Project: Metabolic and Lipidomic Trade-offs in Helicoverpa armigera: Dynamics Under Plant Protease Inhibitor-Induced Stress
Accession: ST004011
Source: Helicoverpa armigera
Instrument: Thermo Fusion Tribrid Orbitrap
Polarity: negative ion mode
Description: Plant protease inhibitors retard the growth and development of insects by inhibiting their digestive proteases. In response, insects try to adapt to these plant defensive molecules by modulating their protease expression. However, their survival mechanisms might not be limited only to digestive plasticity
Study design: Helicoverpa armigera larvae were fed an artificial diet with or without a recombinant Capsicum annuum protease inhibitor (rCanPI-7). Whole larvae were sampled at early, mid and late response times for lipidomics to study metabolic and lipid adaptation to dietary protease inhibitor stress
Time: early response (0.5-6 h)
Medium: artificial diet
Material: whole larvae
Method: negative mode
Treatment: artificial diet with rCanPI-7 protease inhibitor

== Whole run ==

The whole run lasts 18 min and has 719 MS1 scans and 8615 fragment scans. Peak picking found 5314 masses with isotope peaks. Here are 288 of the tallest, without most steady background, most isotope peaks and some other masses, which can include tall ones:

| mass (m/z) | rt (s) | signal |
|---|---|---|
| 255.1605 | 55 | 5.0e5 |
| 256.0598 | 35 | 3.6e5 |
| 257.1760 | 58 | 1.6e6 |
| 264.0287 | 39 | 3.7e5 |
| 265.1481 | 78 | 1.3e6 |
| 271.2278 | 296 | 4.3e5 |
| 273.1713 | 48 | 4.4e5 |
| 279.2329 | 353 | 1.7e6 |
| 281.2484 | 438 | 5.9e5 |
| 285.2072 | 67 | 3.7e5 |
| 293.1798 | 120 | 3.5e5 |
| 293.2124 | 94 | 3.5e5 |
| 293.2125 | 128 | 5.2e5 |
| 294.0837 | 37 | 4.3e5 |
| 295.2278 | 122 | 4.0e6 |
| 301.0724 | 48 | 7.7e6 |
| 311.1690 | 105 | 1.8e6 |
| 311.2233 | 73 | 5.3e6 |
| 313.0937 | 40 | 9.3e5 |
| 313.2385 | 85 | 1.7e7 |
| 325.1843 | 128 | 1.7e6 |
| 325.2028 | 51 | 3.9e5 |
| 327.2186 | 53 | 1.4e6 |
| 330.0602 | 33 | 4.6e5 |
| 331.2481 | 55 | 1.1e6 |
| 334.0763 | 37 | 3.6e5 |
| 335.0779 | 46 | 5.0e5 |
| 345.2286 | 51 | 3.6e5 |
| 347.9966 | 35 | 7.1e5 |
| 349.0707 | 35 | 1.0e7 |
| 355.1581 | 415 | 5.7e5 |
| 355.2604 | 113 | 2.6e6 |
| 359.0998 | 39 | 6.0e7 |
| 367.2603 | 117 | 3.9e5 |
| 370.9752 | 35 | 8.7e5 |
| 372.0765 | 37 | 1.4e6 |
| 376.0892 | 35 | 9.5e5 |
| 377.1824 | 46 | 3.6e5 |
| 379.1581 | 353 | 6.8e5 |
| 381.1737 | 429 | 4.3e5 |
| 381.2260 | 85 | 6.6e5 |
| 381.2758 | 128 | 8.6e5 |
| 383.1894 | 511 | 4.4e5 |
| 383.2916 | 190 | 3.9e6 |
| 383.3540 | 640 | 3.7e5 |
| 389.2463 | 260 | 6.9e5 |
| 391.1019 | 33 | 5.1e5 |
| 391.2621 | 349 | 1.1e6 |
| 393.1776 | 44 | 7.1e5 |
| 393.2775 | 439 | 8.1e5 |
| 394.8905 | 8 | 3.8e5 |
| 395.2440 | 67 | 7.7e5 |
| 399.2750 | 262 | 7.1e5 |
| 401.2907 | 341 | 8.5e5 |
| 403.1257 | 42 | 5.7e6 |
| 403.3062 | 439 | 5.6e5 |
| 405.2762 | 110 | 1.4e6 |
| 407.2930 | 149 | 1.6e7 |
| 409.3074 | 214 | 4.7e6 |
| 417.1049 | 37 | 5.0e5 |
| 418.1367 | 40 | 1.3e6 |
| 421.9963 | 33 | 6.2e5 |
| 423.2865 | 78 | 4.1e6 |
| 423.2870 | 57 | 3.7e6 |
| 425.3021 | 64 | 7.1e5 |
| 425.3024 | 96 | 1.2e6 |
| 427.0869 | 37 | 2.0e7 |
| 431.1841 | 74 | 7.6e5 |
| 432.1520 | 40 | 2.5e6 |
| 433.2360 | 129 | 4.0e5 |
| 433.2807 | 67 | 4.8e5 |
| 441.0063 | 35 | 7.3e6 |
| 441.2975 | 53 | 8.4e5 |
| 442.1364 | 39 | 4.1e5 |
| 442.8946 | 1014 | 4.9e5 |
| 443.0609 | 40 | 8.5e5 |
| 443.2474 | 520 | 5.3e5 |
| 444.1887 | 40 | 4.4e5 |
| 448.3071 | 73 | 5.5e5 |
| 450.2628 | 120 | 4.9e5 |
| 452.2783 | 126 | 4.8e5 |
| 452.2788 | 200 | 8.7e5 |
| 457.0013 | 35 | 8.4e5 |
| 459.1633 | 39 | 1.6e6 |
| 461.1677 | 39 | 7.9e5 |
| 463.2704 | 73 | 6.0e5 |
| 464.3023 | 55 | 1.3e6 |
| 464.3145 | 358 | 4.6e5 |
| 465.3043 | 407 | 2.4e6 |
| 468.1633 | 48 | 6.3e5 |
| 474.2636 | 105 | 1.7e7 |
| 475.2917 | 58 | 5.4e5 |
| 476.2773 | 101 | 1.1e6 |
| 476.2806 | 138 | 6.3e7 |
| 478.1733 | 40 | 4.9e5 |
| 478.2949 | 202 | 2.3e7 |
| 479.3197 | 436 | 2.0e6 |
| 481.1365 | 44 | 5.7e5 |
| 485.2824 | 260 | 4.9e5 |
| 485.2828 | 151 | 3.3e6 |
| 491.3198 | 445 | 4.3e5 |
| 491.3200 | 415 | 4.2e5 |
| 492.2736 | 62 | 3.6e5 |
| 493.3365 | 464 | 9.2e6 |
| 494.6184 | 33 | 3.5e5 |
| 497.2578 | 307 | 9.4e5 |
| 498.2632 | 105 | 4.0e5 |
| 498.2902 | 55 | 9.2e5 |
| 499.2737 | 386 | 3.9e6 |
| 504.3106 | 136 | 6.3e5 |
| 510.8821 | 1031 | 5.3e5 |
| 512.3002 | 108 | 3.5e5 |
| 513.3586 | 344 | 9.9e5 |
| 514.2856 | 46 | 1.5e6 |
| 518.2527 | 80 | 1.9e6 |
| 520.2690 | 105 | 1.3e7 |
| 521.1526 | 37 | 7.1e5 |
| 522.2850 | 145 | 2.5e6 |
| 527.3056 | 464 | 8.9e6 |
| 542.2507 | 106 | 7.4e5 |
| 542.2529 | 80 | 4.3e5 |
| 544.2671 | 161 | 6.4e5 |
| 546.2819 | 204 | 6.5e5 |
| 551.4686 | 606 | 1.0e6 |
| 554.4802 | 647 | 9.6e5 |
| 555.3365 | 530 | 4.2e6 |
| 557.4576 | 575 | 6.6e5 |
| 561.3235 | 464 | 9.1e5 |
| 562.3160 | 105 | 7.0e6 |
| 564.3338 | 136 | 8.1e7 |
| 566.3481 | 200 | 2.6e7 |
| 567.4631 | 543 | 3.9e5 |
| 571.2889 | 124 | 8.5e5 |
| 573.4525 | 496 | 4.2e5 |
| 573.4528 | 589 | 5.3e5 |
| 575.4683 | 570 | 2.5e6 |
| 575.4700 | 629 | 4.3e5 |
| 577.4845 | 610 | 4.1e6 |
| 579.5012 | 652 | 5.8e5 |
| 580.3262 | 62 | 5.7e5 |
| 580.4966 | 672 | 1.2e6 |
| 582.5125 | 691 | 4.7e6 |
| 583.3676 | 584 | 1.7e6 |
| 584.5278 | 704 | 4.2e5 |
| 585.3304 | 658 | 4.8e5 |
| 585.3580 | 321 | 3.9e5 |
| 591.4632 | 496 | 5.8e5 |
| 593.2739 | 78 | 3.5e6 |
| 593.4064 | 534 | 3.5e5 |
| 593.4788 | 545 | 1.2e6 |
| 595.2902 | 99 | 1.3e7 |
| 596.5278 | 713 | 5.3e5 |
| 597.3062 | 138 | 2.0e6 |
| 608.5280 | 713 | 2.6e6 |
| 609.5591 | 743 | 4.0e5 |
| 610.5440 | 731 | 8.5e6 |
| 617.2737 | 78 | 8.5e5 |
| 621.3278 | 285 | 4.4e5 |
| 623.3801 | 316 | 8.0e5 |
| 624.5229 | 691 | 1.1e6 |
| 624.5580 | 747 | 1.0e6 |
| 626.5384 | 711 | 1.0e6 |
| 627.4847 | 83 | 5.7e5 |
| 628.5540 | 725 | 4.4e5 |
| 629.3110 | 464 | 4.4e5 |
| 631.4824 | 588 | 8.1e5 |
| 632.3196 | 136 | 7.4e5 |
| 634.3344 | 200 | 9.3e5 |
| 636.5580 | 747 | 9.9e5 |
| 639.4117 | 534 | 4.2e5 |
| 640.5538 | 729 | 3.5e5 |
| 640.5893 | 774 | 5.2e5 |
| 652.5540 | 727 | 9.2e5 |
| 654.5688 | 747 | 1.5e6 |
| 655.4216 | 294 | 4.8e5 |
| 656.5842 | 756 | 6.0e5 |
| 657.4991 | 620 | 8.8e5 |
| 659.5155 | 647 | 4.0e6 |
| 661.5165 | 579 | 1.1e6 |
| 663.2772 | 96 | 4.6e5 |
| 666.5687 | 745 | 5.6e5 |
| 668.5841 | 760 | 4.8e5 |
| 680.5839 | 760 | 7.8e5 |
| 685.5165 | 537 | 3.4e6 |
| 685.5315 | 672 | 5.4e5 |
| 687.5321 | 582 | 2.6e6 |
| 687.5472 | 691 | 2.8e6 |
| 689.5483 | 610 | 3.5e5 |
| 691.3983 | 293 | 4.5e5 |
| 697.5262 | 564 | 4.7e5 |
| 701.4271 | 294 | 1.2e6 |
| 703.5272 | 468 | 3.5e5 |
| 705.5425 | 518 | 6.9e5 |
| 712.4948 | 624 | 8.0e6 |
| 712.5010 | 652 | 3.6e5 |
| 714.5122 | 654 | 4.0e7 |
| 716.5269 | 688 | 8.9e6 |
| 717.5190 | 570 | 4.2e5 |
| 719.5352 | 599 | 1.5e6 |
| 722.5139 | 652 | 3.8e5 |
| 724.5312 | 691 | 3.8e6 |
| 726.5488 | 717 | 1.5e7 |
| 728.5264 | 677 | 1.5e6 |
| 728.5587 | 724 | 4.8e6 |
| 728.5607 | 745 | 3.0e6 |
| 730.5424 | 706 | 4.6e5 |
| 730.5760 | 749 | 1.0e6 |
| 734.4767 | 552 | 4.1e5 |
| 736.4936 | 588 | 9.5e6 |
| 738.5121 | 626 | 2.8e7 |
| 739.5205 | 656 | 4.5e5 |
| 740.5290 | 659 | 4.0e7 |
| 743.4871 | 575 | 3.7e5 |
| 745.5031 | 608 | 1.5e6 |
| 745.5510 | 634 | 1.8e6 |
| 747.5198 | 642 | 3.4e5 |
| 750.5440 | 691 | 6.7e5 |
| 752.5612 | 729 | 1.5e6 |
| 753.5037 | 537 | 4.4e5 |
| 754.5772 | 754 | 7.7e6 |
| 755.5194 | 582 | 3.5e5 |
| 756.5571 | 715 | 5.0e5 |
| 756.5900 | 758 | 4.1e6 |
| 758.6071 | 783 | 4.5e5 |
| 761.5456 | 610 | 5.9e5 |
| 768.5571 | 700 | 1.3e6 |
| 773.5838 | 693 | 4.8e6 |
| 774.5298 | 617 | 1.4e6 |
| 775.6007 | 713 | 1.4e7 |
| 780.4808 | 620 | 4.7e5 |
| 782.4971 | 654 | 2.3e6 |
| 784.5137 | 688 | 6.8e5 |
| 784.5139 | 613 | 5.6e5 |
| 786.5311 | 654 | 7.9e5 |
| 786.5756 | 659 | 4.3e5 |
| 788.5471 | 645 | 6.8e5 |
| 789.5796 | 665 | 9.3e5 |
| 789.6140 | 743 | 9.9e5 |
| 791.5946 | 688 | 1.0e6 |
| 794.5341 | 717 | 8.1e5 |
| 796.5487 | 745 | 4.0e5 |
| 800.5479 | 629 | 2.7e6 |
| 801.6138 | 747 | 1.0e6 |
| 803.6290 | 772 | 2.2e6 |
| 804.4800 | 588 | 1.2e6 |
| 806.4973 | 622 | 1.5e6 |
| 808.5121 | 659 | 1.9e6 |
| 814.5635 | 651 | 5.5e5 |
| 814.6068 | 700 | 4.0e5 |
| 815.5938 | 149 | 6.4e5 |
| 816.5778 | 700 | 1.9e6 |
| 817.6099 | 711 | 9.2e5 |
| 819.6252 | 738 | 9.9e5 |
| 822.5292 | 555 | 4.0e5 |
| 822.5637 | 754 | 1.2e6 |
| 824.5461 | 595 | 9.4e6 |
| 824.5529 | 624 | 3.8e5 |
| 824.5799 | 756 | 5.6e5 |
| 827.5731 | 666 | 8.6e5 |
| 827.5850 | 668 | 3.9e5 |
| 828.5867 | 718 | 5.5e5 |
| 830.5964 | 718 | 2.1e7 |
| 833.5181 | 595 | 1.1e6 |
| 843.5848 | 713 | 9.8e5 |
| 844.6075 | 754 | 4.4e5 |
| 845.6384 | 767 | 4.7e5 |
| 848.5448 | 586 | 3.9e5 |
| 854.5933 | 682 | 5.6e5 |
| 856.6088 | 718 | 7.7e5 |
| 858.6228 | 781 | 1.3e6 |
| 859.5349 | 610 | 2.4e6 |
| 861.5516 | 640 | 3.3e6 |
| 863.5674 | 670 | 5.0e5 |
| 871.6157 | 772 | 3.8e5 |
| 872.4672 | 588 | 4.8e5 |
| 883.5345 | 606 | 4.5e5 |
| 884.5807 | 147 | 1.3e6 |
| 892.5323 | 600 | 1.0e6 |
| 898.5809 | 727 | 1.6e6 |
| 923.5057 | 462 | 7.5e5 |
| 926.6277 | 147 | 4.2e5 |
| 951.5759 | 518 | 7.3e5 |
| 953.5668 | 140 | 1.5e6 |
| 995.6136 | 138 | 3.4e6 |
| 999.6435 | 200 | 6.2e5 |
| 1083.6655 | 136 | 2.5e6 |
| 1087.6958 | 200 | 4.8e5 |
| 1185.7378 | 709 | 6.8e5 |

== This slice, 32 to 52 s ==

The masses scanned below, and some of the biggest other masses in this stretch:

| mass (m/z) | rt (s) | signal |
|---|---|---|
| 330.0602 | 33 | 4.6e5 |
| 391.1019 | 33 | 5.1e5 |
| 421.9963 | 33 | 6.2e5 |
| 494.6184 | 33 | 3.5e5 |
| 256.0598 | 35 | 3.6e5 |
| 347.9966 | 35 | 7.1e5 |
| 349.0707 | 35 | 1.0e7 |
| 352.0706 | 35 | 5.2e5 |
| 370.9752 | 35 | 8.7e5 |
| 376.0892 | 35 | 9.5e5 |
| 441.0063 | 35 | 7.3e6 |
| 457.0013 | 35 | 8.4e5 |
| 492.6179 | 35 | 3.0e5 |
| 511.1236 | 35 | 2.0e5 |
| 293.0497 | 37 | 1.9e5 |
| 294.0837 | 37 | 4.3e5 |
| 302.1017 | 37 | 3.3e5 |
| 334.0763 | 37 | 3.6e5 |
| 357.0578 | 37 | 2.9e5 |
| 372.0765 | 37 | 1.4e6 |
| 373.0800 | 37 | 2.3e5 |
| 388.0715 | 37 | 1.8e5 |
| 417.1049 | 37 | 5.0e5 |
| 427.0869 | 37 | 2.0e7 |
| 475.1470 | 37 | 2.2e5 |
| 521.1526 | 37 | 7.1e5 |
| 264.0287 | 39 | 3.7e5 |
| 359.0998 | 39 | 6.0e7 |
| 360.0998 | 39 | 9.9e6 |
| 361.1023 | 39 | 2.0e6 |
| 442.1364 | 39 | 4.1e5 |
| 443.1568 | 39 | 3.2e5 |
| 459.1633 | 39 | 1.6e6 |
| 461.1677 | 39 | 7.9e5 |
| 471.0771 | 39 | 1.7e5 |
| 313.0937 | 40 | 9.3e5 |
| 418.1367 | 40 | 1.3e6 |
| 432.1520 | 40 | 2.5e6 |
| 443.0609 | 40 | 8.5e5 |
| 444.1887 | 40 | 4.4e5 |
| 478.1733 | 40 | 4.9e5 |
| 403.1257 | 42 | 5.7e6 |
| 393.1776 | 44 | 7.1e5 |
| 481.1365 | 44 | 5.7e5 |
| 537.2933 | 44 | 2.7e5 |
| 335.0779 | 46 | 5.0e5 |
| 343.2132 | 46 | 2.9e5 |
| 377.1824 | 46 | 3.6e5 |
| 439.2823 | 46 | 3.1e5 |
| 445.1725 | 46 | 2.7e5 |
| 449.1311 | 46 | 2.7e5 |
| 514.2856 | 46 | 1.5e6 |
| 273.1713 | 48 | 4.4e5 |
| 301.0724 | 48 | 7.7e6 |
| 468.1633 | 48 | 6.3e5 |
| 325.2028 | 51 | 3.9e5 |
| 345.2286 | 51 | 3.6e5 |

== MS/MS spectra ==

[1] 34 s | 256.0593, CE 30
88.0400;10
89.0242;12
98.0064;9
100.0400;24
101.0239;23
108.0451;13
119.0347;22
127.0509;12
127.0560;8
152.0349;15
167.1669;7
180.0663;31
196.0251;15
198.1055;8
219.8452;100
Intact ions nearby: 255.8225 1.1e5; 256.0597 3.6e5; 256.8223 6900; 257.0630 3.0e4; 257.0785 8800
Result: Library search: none. No formula scored well.

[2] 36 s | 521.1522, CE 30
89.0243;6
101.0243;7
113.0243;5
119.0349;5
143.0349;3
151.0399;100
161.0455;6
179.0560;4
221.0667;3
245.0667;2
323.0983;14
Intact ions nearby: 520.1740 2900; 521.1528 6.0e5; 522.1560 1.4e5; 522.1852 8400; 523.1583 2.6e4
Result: The ion is C21H29O15-.
Annotated peaks: 89.0243 C3H5O3-; 101.0243 C4H5O3-; 113.0243 C5H5O3-; 119.0349 C4H7O4-; 151.0399 C8H7O3-; 161.0455 C6H9O5-; 323.0983 C12H19O10-

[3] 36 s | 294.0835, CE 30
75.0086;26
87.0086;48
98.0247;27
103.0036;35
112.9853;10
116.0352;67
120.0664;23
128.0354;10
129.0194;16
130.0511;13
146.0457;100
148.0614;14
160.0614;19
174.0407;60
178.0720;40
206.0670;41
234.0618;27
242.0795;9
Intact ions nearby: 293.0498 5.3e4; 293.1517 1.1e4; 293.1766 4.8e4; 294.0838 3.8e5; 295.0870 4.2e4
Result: Best ion formula, uncertain: C10H16NO9-.
Annotated peaks: 75.0086 C2H3O3-; 87.0086 C3H3O3-; 98.0247 C4H4NO2-; 103.0036 C3H3O4-; 116.0352 C4H6NO3-; 120.0664 C4H10NO3-; 128.0354 C5H6NO3-; 129.0194 C5H5O4-; 130.0511 C5H8NO3-; 146.0457 C5H8NO4-; 148.0614 C5H10NO4-; 160.0614 C6H10NO4-; 174.0407 C6H8NO5-; 178.0720 C6H12NO5-; 206.0670 C7H12NO6- (loss of C3H4O3); 234.0618 C8H12NO7- (loss of C2H4O2)

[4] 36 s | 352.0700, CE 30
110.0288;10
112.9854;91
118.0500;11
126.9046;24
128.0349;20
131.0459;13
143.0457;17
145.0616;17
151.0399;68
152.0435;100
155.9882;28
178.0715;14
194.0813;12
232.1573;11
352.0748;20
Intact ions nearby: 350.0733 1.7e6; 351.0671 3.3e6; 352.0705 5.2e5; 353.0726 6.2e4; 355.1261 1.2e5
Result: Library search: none. No formula scored well.

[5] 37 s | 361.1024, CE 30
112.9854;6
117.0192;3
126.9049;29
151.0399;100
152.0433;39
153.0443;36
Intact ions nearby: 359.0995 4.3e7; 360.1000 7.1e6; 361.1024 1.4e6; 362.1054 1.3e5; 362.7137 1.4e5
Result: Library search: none. Formula candidates: C10H22N2O10P- 0.55. Under C10H22N2O10P-: assigned ions: 153.0443 C3H10N2O3P-, 151.0399 C8H7O3-.

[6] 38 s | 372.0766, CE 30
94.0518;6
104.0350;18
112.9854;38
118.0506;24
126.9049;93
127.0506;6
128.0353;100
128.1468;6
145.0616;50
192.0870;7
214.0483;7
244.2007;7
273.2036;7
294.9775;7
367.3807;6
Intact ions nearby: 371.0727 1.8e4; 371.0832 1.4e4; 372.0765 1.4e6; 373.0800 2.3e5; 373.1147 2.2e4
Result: Best ion formula, uncertain: C15H18NO8S-. Some main peaks are unassigned, so the spectrum may be mixed.

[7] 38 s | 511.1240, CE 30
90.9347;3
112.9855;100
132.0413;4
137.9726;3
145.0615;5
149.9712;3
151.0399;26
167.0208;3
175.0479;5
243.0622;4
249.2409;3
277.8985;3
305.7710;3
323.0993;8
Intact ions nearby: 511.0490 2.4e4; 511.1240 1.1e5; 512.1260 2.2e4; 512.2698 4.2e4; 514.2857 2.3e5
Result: Elutes with scan 2, and the two masses fit one molecule, C20H28O13, as [M+HCOO]- there and [M+Cl]- here. That would make the ion C20H28ClO13-.

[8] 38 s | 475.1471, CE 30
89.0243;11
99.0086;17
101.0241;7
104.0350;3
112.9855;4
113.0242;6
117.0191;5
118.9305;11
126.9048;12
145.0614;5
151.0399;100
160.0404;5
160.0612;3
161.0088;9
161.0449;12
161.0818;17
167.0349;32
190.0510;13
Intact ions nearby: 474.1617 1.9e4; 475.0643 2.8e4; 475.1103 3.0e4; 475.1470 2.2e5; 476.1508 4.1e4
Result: Elutes with scan 2, and together they fit one molecule, C20H28O13, as [M+HCOO]- there and [M-H]- here. So this ion is probably C20H27O13-.
Annotated peaks: 89.0243 C3H5O3-; 99.0086 C4H3O3-; 101.0241 C4H5O3-; 113.0242 C5H5O3-; 117.0191 C4H5O4-; 151.0399 C8H7O3-; 161.0088 C5H5O6-; 161.0449 C6H9O5-; 161.0818 C7H13O4-; 167.0349 C8H7O4-

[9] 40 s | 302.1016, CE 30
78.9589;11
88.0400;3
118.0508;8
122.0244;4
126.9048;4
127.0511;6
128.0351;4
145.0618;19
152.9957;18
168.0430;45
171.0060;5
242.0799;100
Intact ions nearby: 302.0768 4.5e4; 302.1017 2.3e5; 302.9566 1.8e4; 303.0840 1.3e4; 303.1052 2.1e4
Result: Neutral formula C8H20NO6P ([M+HCOO]-); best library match Glycero-3-phosphocholine, SMILES C[N+](C)(C)CCOP(=O)([O-])OCC(O)CO.
Annotated peaks: 78.9589 O3P- metaphosphate; 152.9957 C3H6O5P- glycerophosphate minus water; 168.0430 C4H11NO4P-; 171.0060 C3H8O6P-; 242.0799 C7H17NO6P- (piece *[N+](C)(C)CCOP(=O)([O-])OCC(O)CO)

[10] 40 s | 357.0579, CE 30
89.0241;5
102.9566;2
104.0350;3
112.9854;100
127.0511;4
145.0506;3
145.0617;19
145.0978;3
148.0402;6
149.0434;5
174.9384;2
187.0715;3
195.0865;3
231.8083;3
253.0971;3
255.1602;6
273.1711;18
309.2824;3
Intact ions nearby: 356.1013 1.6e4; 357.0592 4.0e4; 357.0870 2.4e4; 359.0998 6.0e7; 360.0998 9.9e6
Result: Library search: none. Formula candidates: C14H17N2O5S2- 0.25. The spectrum may be mixed.

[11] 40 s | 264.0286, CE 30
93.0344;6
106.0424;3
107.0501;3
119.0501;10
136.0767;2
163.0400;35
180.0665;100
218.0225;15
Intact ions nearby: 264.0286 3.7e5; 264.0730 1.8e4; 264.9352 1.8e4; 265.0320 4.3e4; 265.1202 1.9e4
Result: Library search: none. Formula candidates: C9H11ClNO6- 0.49. Mass differences fit CH2O2 to 218.0225.

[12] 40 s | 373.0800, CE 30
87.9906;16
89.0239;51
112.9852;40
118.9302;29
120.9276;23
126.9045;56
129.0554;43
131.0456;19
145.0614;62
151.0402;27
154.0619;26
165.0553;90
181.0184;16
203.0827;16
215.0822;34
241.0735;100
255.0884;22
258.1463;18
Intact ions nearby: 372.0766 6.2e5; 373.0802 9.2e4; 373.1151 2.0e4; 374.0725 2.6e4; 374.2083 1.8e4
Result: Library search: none. No formula scored well.

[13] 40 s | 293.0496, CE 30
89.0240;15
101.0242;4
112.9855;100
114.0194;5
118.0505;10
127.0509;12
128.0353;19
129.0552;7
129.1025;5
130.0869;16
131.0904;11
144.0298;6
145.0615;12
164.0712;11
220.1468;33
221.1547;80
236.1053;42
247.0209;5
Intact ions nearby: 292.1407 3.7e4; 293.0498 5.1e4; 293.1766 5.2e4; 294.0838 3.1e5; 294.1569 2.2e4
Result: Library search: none. No formula scored well. Mass differences fit C6H12O6 to 112.9855. The spectrum may be mixed.

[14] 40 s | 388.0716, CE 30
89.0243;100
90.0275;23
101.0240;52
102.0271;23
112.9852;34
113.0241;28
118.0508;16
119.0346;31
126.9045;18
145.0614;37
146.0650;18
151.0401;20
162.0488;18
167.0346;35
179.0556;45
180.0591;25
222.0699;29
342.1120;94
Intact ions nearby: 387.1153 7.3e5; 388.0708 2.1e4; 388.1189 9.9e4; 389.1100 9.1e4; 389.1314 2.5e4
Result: Best ion formula, uncertain: C15H18NO9S-. The spectrum may be mixed.
Possible structures for C15H19NO9S [M-H]- (probability): GITC, CC(=O)OCC1OC(N=C=S)C(OC(C)=O)C(OC(C)=O)C1OC(C)=O 6%; O=C1c2ccccc2S(=O)(=O)N1CCOC1OC(CO)C(O)C(O)C1O (in silico) 4%; something else 90%
Annotated peaks: 89.0243 C3H5O3-; 101.0240 C4H5O3-; 113.0241 C5H5O3-; 118.0508 C4H8NO3-; 119.0346 C4H7O4-; 151.0401 C8H7O3-; 167.0346 C8H7O4-; 179.0556 C6H11O6-; 180.0591 C13H8O-•

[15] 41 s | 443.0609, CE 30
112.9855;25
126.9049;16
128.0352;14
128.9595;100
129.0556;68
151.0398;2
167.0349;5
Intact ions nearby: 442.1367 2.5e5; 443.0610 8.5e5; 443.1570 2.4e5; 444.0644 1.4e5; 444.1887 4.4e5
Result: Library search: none. Formula candidates: C17H19N2O8S2- 0.11.

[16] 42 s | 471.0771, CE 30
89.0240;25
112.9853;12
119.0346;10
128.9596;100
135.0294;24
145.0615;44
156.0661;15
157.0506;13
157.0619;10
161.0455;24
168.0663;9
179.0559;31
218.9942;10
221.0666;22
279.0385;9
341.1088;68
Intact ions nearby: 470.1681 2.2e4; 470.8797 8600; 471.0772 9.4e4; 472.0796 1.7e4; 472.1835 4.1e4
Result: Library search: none. Formula candidates: C15H23N2O11S2- 0.13.

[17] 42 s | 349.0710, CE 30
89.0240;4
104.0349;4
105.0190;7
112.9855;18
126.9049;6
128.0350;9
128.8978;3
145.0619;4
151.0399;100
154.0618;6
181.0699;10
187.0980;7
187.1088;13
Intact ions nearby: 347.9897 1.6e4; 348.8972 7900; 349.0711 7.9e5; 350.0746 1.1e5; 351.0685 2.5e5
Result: C14H18ClO8-; most likely C14H18O8 as [M+Cl]-. No structure assigned. This scan alone may not settle the call.
Possible structures for C14H18O8 [M+Cl]- (probability): COC(=O)c1ccc(OC2OC(CO)C(O)C(O)C2O)cc1 35%; COC(=O)c1cccc(OC2OC(CO)C(O)C(O)C2O)c1 4%; something else 61%
Annotated peaks: 105.0190 C3H5O4-; 151.0399 C8H7O3-; 187.0980 C9H15O4-

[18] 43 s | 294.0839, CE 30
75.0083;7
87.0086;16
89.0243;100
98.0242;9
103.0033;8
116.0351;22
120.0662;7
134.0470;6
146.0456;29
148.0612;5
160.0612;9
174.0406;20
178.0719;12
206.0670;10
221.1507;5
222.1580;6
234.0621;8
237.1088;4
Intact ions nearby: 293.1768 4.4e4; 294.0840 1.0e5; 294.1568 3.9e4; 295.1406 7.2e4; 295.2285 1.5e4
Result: C10H16NO9-; most likely C10H17NO9 as [M-H]-. No structure assigned.
Annotated peaks: 75.0083 C2H3O3-; 87.0086 C3H3O3-; 89.0243 C3H5O3-; 98.0242 C4H4NO2-; 103.0033 C3H3O4-; 116.0351 C4H6NO3-; 120.0662 C4H10NO3-; 146.0456 C5H8NO4-; 148.0612 C5H10NO4-; 160.0612 C6H10NO4-; 174.0406 C6H8NO5-; 178.0719 C6H12NO5-; 206.0670 C7H12NO6- (loss of C3H4O3); 234.0621 C8H12NO7- (loss of C2H4O2)

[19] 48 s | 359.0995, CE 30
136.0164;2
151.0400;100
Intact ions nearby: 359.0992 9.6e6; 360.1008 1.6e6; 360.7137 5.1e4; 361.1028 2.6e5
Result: [M+HCOO]- of C14H18O8; a weak lead is COC(=O)c1ccc(OC2OC(CO)C(O)C(O)C2O)cc1 or something close to it. Likely class: Organooxygen compounds.
Annotated peaks: 151.0400 C8H7O3-

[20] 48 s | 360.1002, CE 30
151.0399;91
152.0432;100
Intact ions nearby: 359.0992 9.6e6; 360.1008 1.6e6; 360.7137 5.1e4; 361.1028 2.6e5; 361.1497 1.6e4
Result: The ion is C15H19O10-. What was isolated is the M+1 isotope of that ion.

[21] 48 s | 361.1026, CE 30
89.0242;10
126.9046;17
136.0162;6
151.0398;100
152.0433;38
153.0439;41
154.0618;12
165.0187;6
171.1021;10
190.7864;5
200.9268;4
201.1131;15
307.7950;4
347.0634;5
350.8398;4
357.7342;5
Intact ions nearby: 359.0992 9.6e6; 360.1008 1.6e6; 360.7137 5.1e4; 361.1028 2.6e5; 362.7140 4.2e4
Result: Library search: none. No formula scored well.

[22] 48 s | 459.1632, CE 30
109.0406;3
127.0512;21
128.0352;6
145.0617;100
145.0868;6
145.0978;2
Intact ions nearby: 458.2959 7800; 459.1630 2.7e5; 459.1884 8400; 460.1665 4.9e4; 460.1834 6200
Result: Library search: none. Formula candidates: C19H27N2O11- 0.48; C20H31N2O6S2- 0.11.

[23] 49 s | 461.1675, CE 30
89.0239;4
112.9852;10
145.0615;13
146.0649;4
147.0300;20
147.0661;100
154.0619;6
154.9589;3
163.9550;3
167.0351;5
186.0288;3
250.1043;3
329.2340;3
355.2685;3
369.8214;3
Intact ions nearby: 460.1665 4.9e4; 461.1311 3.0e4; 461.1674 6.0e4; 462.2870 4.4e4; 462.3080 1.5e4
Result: [M+HCOO]- of C19H28O10; a weak lead is CCC(C)(O)C(O)C(=O)OCc1ccc(OC2OC(CO)C(O)C(O)C2O)cc1 or something close to it. The spectrum may be mixed.
Possible structures for C19H28O10 [M+HCOO]- (probability): CCC(C)(O)C(O)C(=O)OCc1ccc(OC2OC(CO)C(O)C(O)C2O)cc1 19%; something else 81%
Annotated peaks: 147.0300 C5H7O5-; 147.0661 C6H11O4-; 167.0351 C8H7O4-

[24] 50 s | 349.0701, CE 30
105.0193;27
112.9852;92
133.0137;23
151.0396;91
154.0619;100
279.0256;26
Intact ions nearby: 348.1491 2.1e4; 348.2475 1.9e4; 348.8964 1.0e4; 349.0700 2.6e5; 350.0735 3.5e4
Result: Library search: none. No formula scored well.

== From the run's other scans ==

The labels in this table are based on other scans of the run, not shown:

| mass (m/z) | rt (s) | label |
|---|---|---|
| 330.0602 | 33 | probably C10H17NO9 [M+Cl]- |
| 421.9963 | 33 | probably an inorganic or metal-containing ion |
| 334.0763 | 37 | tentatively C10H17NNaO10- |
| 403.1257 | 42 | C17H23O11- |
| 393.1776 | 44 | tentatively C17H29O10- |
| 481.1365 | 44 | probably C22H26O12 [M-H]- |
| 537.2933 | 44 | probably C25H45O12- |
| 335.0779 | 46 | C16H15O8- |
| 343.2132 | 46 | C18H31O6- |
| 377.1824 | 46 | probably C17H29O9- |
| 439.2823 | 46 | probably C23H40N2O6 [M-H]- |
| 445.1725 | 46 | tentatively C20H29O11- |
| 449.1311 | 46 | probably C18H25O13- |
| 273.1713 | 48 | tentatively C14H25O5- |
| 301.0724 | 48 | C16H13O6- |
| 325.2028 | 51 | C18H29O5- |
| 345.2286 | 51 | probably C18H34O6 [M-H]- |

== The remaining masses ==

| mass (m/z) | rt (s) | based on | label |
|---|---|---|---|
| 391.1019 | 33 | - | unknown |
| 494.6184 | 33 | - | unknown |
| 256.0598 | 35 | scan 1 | unknown |
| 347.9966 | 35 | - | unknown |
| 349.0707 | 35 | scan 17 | probably C14H18O8 [M+Cl]- |
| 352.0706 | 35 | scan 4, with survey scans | probably an isotope peak of 349.0707 |
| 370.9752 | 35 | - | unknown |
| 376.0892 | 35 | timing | probably [M+NO3]- of the molecule that gives 349.0707 (C14H18O8) |
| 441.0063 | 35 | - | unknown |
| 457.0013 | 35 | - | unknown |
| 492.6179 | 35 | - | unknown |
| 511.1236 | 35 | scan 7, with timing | probably [M+Cl]- of the molecule that gives 521.1526 (C20H28O13) |
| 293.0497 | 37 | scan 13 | unknown |
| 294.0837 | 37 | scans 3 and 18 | probably C10H17NO9 [M-H]- |
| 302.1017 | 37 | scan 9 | putatively Glycero-3-phosphocholine, C8H20NO6P [M+HCOO]- |
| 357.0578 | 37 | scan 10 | unknown |
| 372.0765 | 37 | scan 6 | tentatively C15H18NO8S- (the spectrum may be mixed) |
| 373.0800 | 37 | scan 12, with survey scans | probably an isotope peak of 372.0765 |
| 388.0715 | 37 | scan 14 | tentatively C15H18NO9S- (the spectrum may be mixed) |
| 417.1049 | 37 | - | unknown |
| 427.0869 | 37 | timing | probably [M+HCOO+HCOONa]- of the molecule that gives 359.0998 (tentatively COC(=O)c1ccc(OC2OC(CO)C(O)C(O)C2O)cc1 or an isomer) |
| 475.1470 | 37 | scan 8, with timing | probably [M-H]- of the molecule that gives 521.1526 (C20H28O13) |
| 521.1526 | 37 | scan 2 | C21H29O15-, which with 475.1470 and 511.1236 fits [M+HCOO]- of C20H28O13 |
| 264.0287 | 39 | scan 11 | unknown |
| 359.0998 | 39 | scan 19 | tentatively COC(=O)c1ccc(OC2OC(CO)C(O)C(O)C2O)cc1 or an isomer, C14H18O8 [M+HCOO]- |
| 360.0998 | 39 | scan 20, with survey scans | probably an isotope peak of 359.0998 |
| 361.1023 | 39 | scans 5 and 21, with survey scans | probably an isotope peak of 359.0998 |
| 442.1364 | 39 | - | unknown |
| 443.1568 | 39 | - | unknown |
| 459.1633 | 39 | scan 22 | unknown |
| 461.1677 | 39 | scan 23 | tentatively CCC(C)(O)C(O)C(=O)OCc1ccc(OC2OC(CO)C(O)C(O)C2O)cc1 or an isomer, C19H28O10 [M+HCOO]- (the spectrum may be mixed) |
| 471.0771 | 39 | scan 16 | unknown |
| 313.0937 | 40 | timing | probably [M-H]- of the molecule that gives 359.0998 (tentatively COC(=O)c1ccc(OC2OC(CO)C(O)C(O)C2O)cc1 or an isomer) |
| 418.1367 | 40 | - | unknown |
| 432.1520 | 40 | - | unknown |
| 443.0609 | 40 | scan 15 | unknown |
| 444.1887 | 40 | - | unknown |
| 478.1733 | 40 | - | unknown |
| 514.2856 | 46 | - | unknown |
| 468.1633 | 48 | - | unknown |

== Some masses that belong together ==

- At 35 s, 2 masses probably come from one molecule, C14H18O8: 349.0707 [M+Cl]- and 376.0892 [M+NO3]-.
- At 37 s, 3 masses probably come from one molecule, C20H28O13: 521.1526 [M+HCOO]-, 475.1470 [M-H]- and 511.1236 [M+Cl]-.
- At 39 s, 3 masses probably come from one molecule, tentatively COC(=O)c1ccc(OC2OC(CO)C(O)C(O)C2O)cc1 or an isomer (C14H18O8): 359.0998 [M+HCOO]-, 313.0937 [M-H]- and 427.0869 [M+HCOO+HCOONa]-.